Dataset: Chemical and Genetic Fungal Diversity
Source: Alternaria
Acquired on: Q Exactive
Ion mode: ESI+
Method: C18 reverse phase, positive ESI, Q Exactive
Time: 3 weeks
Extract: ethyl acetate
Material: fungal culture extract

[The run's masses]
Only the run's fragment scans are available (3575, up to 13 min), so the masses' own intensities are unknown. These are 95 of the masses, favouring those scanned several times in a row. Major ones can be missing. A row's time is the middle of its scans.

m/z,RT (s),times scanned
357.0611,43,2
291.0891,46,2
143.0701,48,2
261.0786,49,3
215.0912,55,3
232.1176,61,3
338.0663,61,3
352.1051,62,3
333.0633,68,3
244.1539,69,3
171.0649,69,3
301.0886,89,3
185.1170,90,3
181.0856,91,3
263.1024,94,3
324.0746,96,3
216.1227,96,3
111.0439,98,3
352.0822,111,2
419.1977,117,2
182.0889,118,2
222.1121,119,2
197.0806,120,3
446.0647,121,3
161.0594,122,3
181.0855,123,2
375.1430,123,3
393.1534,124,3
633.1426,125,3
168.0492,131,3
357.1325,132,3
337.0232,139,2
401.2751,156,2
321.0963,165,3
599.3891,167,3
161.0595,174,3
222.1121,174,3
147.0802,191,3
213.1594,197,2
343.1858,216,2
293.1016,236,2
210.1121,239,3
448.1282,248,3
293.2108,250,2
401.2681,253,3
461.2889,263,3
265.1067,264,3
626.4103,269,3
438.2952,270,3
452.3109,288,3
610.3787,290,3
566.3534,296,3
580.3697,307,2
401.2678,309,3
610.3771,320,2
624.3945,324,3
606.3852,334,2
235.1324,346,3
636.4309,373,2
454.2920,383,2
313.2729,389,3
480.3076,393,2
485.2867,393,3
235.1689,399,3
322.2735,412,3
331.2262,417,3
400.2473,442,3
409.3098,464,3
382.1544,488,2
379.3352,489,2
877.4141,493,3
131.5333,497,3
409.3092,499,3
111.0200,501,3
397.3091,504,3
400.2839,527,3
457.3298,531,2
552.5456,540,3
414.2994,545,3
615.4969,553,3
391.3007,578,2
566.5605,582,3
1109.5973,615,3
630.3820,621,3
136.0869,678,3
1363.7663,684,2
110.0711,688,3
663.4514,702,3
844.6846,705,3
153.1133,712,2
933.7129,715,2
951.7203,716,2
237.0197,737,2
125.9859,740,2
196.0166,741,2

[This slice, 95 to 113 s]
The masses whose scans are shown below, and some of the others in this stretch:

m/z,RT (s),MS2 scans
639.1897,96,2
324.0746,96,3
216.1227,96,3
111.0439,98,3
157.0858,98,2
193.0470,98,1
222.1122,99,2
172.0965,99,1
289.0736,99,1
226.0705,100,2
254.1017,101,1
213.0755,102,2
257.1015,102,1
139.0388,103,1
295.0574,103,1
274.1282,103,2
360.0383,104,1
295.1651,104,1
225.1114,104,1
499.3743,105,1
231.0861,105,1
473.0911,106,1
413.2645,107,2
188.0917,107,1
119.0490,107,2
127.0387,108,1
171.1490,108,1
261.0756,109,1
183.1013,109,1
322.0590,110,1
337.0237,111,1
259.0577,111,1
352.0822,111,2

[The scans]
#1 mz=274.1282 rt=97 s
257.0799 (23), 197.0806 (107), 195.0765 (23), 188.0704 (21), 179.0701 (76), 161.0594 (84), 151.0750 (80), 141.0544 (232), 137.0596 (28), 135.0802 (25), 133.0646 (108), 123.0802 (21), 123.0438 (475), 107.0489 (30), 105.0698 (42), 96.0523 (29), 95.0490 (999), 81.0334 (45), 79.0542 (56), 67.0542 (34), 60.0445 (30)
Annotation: Ion C12H20NO6+, likely [M+NH4]+ of C12H16O6; structure open. Confidence 0.97.
Peaks: 79.0542 C6H7+ loss of C6H13NO6; 81.0334 C5H5O+ loss of C7H15NO5; 95.0490 C6H7O+ loss of C6H13NO5; 105.0698 C8H9+ loss of C4H11NO6; 123.0438 C7H7O2+ loss of C5H13NO4; 133.0646 C9H9O+; 141.0544 C7H9O3+ loss of C5H11NO3; 151.0750 C9H11O2+ loss of C3H9NO4; 161.0594 C10H9O2+; 179.0701 C10H11O3+; 197.0806 C10H13O4+ loss of C2H7NO2

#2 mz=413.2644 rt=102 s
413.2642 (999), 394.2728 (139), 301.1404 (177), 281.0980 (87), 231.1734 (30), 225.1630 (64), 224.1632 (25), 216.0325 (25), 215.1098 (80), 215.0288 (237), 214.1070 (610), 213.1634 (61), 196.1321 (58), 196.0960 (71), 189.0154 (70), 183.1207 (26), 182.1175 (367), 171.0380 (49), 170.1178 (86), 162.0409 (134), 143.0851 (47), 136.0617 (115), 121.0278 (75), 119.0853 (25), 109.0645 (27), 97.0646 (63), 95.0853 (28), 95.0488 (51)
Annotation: Ion formula C24H38NaO4+; adduct and structure open. A better scan would help confirm this. Much of the strong signal is not assigned to this ion.

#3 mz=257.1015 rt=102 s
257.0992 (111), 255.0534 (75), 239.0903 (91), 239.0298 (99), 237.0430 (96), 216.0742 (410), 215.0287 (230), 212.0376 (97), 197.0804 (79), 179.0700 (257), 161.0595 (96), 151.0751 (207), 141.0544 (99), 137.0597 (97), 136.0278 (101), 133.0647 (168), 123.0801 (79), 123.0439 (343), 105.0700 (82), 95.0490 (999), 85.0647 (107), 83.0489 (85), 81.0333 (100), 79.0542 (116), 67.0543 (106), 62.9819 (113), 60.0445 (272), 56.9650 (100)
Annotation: Comes out with scan 1, and the two masses fit one molecule, C12H16O6, as [M+NH4]+ there and [M+H]+ here. The ion is then C12H17O6+.
Peaks: 67.0543 C5H7+ loss of C7H10O6; 79.0542 C6H7+ loss of C6H10O6; 81.0333 C5H5O+ loss of C7H12O5; 83.0489 C5H7O+ loss of C7H10O5; 85.0647 C5H9O+ loss of C7H8O5; 95.0490 C6H7O+ loss of C6H10O5; 105.0700 C8H9+ loss of C4H8O6; 123.0439 C7H7O2+ loss of C5H10O4; 123.0801 C8H11O+ loss of C4H6O5; 133.0647 C9H9O+ loss of C3H8O5; 137.0597 C8H9O2+ loss of C4H8O4; 141.0544 C7H9O3+ loss of C5H8O3; 151.0751 C9H11O2+ loss of C3H6O4; 161.0595 C10H9O2+; 179.0700 C10H11O3+ loss of C2H6O3; 197.0804 C10H13O4+ loss of C2H4O2; 239.0903 C12H15O5+ loss of H2O; 257.0992 precursor

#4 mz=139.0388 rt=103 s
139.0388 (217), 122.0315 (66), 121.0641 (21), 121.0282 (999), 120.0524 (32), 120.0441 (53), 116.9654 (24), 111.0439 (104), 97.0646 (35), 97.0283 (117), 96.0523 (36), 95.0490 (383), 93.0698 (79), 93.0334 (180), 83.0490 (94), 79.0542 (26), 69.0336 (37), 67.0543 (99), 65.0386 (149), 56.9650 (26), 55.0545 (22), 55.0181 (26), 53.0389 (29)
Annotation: Ion formula C7H7O3+; adduct and structure open. Confidence 1.00.
Peaks: 65.0386 C5H5+ loss of C2H2O3; 67.0543 C5H7+ loss of C2O3; 83.0490 C5H7O+ loss of C2O2; 93.0334 C6H5O+ loss of CH2O2; 95.0490 C6H7O+ loss of CO2; 97.0283 C5H5O2+ loss of C2H2O; 111.0439 C6H7O2+ loss of CO; 121.0282 C7H5O2+ loss of H2O; 139.0388 precursor

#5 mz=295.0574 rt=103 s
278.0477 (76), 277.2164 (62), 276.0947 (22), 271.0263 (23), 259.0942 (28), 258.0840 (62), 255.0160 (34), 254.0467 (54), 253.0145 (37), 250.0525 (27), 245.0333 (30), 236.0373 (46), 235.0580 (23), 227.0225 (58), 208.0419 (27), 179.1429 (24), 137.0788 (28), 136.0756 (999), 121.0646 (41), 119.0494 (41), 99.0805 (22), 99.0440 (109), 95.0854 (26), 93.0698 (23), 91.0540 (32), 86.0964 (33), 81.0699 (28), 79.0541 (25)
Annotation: Comes out with scan 1, and the two masses fit one molecule, C12H16O6, as [M+NH4]+ there and [M+K]+ here. The ion is then C12H16KO6+.

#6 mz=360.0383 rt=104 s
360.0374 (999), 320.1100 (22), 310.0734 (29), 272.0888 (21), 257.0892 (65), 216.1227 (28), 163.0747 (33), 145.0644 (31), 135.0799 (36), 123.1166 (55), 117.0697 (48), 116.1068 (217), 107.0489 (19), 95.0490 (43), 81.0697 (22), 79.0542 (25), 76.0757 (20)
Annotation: Fragments with one fitting formula: 135.0799 C9H11O+, 123.1166 C9H15+, 117.0697 C9H9+, 116.1068 C6H14NO+, 107.0489 C7H7O+, 95.0490 C6H7O+, 81.0697 C6H9+, 79.0542 C6H7+, 76.0757 C3H10NO+. Formula: undetermined. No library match.

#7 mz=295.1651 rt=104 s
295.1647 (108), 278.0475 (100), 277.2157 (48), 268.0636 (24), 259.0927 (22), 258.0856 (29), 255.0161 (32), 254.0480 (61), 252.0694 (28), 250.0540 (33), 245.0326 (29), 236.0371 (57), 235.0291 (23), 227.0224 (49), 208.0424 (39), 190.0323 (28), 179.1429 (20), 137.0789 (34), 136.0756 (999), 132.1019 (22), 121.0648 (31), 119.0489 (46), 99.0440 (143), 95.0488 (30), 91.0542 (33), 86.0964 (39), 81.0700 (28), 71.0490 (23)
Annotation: [M+H]+ of C15H22N2O4; a weak lead is H-Tyr-Ile-OH, CCC(C)C(NC(=O)C(N)Cc1ccc(O)cc1)C(=O)O or something close to it. Confidence 0.58. Class: Carboxylic acids and derivatives.
Peaks: 99.0440 C5H7O2+ loss of C10H16N2O2; 119.0489 C8H7O+ loss of C7H16N2O3; 136.0756 C8H10NO+ loss of C7H13NO3; 295.1647 precursor

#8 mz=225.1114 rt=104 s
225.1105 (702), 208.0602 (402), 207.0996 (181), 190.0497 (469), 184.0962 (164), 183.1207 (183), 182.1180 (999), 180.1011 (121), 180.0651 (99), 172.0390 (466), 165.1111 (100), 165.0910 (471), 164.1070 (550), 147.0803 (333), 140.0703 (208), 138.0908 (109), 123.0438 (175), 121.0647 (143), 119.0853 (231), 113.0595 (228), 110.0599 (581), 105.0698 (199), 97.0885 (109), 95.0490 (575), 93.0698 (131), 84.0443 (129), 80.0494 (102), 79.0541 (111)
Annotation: Ion formula probably C12H17O4+. A better scan would help confirm this.

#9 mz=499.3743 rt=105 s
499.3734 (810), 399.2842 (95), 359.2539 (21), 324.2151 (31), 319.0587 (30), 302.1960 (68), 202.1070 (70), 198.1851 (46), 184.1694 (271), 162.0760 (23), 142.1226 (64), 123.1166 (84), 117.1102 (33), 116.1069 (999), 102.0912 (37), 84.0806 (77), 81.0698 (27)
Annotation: Ion C27H51N2O6+, likely [M+H]+ of C27H50N2O6; structure open. Confidence 0.94.
Peaks: 84.0806 C5H10N+; 116.1069 C6H14NO+; 123.1166 C9H15+; 142.1226 C8H16NO+; 184.1694 C11H22NO+; 198.1851 C12H24NO+; 202.1070 C9H16NO4+; 302.1960 C15H28NO5+ loss of C12H23NO; 399.2842 C21H39N2O5+ loss of C6H12O; 499.3734 precursor

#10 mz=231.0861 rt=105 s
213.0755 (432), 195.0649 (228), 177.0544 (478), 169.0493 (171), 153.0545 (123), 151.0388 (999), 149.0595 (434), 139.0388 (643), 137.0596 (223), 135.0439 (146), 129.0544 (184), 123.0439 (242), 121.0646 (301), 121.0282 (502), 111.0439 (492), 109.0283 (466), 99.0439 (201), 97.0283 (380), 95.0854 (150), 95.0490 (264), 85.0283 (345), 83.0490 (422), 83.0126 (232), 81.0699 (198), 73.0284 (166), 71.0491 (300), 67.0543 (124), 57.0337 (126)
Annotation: Formula only (level 4): C10H14O6, [M+H]+.
Peaks: 57.0337 C3H5O+ loss of C7H10O5; 67.0543 C5H7+ loss of C5H8O6; 71.0491 C4H7O+ loss of C6H8O5; 73.0284 C3H5O2+ loss of C7H10O4; 81.0699 C6H9+ loss of C4H6O6; 83.0126 C4H3O2+ loss of C6H12O4; 83.0490 C5H7O+ loss of C5H8O5; 85.0283 C4H5O2+ loss of C6H10O4; 95.0490 C6H7O+ loss of C4H8O5; 95.0854 C7H11+ loss of C3H4O6; 97.0283 C5H5O2+ loss of C5H10O4; 99.0439 C5H7O2+ loss of C5H8O4; 109.0283 C6H5O2+ loss of C4H10O4; 111.0439 C6H7O2+ loss of C4H8O4; 121.0282 C7H5O2+; 121.0646 C8H9O+ loss of C2H6O5; 123.0439 C7H7O2+ loss of C3H8O4; 129.0544 C6H9O3+ loss of C4H6O3; 135.0439 C8H7O2+; 137.0596 C8H9O2+ loss of C2H6O4; 139.0388 C7H7O3+ loss of C3H8O3; 149.0595 C9H9O2+; 151.0388 C8H7O3+; 153.0545 C8H9O3+ loss of C2H6O3; 169.0493 C8H9O4+ loss of C2H6O2; 177.0544 C10H9O3+ loss of 3 H2O; 195.0649 C10H11O4+ loss of 2 H2O; 213.0755 C10H13O5+ loss of H2O

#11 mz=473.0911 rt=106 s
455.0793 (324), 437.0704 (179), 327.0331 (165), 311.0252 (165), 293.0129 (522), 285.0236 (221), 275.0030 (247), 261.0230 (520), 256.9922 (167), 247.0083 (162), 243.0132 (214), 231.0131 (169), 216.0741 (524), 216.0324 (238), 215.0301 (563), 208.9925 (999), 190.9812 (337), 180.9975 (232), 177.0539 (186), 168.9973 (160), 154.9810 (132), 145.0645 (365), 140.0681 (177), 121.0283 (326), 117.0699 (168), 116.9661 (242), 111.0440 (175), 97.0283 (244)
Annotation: Precursor loses 2 H2O to 437.0704, C6H10O4 to 327.0331. Fragments with one fitting formula: 117.0699 C9H9+, 111.0440 C6H7O2+, 97.0283 C5H5O2+. Formula: undetermined. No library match.

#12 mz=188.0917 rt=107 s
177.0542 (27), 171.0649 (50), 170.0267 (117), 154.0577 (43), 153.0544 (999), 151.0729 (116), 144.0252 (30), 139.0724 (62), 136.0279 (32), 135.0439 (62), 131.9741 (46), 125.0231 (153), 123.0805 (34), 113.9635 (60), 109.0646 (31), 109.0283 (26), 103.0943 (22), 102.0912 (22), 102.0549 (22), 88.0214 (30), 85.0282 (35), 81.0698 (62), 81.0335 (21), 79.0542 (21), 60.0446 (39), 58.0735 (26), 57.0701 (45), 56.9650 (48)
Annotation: Ion C8H14NO4+, likely [M+NH4]+ of C8H10O4; structure open. Confidence 0.94.
Peaks: 57.0701 C4H9+ loss of C4H5NO4; 81.0698 C6H9+ loss of C2H5NO4; 125.0231 C6H5O3+; 135.0439 C8H7O2+ loss of 2 H2O + NH3; 153.0544 C8H9O3+ loss of H2O + NH3; 171.0649 C8H11O4+ loss of NH3

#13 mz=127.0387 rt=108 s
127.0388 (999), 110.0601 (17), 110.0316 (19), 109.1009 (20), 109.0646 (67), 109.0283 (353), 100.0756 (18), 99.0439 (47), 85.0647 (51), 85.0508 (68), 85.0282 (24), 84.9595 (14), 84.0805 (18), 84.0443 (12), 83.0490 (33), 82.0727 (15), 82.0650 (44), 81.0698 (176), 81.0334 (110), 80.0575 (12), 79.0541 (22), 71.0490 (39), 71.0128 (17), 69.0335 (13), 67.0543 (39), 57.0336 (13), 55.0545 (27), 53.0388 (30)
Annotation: Ion formula C6H7O3+; adduct and structure open. Confidence 1.00.
Peaks: 53.0388 C4H5+ loss of C2H2O3; 55.0545 C4H7+ loss of C2O3; 71.0128 C3H3O2+ loss of C3H4O; 71.0490 C4H7O+ loss of C2O2; 81.0334 C5H5O+ loss of CH2O2; 83.0490 C5H7O+ loss of CO2; 85.0282 C4H5O2+ loss of C2H2O; 99.0439 C5H7O2+ loss of CO; 109.0283 C6H5O2+ loss of H2O; 127.0388 precursor

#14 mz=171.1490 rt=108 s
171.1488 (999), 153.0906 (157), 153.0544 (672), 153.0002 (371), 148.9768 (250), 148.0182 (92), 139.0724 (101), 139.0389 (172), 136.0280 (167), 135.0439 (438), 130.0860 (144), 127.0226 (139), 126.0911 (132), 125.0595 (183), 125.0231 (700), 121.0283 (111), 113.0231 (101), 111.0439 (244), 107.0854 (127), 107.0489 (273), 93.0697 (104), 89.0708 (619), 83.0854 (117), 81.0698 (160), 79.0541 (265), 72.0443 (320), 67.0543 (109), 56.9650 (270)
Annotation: Ion formula C9H19N2O+; adduct and structure open. A better scan would help confirm this. Much of the strong signal is not assigned to this ion.

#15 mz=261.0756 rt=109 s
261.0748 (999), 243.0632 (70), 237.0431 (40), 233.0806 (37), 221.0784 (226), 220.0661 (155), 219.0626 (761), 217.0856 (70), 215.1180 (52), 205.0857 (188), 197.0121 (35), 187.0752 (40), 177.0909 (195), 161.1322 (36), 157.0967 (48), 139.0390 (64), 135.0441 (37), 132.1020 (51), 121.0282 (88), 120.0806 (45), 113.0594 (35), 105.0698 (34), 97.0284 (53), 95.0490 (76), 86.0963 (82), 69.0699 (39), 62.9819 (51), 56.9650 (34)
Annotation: Probably not a sample metabolite as such: calcium adduct ion, CaC9H16N3O2Na+. Confidence 0.54.

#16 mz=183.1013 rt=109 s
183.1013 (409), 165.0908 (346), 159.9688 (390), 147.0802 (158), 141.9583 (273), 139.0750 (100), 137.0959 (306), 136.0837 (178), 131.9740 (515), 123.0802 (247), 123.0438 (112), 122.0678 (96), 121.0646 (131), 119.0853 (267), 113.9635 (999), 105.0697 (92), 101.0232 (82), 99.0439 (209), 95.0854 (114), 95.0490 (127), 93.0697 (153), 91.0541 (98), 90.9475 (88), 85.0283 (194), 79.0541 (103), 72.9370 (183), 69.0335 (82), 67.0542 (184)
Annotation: Ion formula C10H15O3+; adduct and structure open. Confidence 0.99.
Peaks: 67.0542 C5H7+ loss of C5H8O3; 69.0335 C4H5O+ loss of C6H10O2; 79.0541 C6H7+ loss of C4H8O3; 85.0283 C4H5O2+ loss of C6H10O; 91.0541 C7H7+ loss of C3H8O3; 93.0697 C7H9+ loss of C3H6O3; 95.0490 C6H7O+ loss of C4H8O2; 95.0854 C7H11+ loss of C3H4O3; 99.0439 C5H7O2+ loss of C5H8O; 101.0232 C4H5O3+ loss of C6H10; 105.0697 C8H9+ loss of C2H6O3; 119.0853 C9H11+ loss of CH2O2 + H2O; 121.0646 C8H9O+ loss of C2H6O2; 123.0438 C7H7O2+ loss of C3H8O; 123.0802 C8H11O+ loss of C2H4O2; 137.0959 C9H13O+ loss of CH2O2; 139.0750 C8H11O2+ loss of C2H4O; 147.0802 C10H11O+ loss of 2 H2O; 165.0908 C10H13O2+ loss of H2O; 183.1013 precursor

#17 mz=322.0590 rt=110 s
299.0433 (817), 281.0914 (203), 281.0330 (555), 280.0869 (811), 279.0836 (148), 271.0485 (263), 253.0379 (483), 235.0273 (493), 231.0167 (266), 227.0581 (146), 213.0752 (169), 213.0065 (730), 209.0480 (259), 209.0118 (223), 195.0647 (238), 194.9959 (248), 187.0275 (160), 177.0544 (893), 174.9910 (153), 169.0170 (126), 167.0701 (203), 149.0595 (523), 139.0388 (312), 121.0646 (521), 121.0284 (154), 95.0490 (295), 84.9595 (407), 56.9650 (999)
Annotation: Probably not a sample metabolite as such: calcium adduct ion, CaC13H16NO6+. Confidence 0.55.

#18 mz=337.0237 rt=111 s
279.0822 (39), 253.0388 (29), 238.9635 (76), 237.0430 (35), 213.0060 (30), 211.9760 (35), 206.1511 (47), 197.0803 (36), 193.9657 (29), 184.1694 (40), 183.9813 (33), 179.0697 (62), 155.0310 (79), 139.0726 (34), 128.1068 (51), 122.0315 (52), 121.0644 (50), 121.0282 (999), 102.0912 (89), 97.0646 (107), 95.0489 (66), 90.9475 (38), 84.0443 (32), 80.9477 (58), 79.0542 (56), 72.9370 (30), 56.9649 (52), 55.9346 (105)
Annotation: Probably not a sample metabolite as such: iron adduct ion, FeC13H15NO6+. A better scan would help confirm this. Confidence 0.81.

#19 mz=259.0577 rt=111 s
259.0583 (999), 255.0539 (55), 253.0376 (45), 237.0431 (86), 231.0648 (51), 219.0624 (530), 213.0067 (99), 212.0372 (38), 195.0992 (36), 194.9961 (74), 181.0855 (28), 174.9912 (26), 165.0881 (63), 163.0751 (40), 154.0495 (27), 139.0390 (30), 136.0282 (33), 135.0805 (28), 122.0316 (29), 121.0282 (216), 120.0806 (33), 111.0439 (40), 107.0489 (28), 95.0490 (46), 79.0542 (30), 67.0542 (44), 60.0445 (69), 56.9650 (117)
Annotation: Ion formula C12H12NaO5+; adduct and structure open. Another ion of the same compound would help confirm this. Confidence 0.92.
Peaks: 67.0542 C5H7+ loss of C7H5NaO5; 79.0542 C6H7+ loss of C6H5NaO5; 95.0490 C6H7O+ loss of C6H5NaO4; 107.0489 C7H7O+ loss of C5H5NaO4; 111.0439 C6H7O2+ loss of C6H5NaO3; 121.0282 C7H5O2+ loss of C5H7NaO3; 135.0805 C9H11O+ loss of C3HNaO4; 139.0390 C7H7O3+ loss of C5H5NaO2; 163.0751 C10H11O2+ loss of C2HNaO3; 259.0583 precursor

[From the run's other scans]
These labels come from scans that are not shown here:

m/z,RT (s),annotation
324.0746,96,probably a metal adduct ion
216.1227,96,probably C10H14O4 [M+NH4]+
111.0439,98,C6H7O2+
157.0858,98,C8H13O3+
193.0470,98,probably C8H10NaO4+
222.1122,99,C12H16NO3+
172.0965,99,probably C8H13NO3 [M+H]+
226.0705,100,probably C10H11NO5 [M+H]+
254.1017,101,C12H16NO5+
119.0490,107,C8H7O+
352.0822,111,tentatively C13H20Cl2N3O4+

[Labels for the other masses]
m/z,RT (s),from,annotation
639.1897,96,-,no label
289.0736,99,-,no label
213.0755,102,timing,probably [M+H-H2O]+ of the molecule that gives 231.0861 (C10H14O6)
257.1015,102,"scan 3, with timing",probably [M+H]+ of the molecule that gives 274.1282 (C12H16O6)
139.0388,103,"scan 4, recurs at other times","C7H7O3+ (perhaps background, or a peak's tail)"
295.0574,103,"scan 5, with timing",probably [M+K]+ of the molecule that gives 274.1282 (C12H16O6)
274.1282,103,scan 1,probably C12H16O6 [M+NH4]+
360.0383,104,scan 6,no label
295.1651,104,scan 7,"tentatively H-Tyr-Ile-OH or an isomer, C15H22N2O4 [M+H]+"
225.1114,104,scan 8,tentatively C12H17O4+
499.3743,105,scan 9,probably C27H50N2O6 [M+H]+
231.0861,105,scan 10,probably C10H14O6 [M+H]+
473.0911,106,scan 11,no label
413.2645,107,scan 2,probably C24H38NaO4+ (the spectrum may be mixed)
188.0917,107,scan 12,probably C8H10O4 [M+NH4]+
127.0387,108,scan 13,C6H7O3+
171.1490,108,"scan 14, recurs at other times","probably C9H19N2O+ (the spectrum may be mixed) (perhaps background, or a peak's tail)"
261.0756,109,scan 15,probably a calcium adduct ion
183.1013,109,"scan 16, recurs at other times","C10H15O3+ (perhaps background, or a peak's tail)"
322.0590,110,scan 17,probably a calcium adduct ion
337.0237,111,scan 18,probably an iron adduct ion
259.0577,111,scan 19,probably C12H12NaO5+

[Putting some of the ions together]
- At 103 s, 3 masses probably come from one molecule, C12H16O6: 274.1282 [M+NH4]+, 257.1015 [M+H]+ and 295.0574 [M+K]+.
- At 105 s, 2 masses probably come from one molecule, C10H14O6: 231.0861 [M+H]+ and 213.0755 [M+H-H2O]+.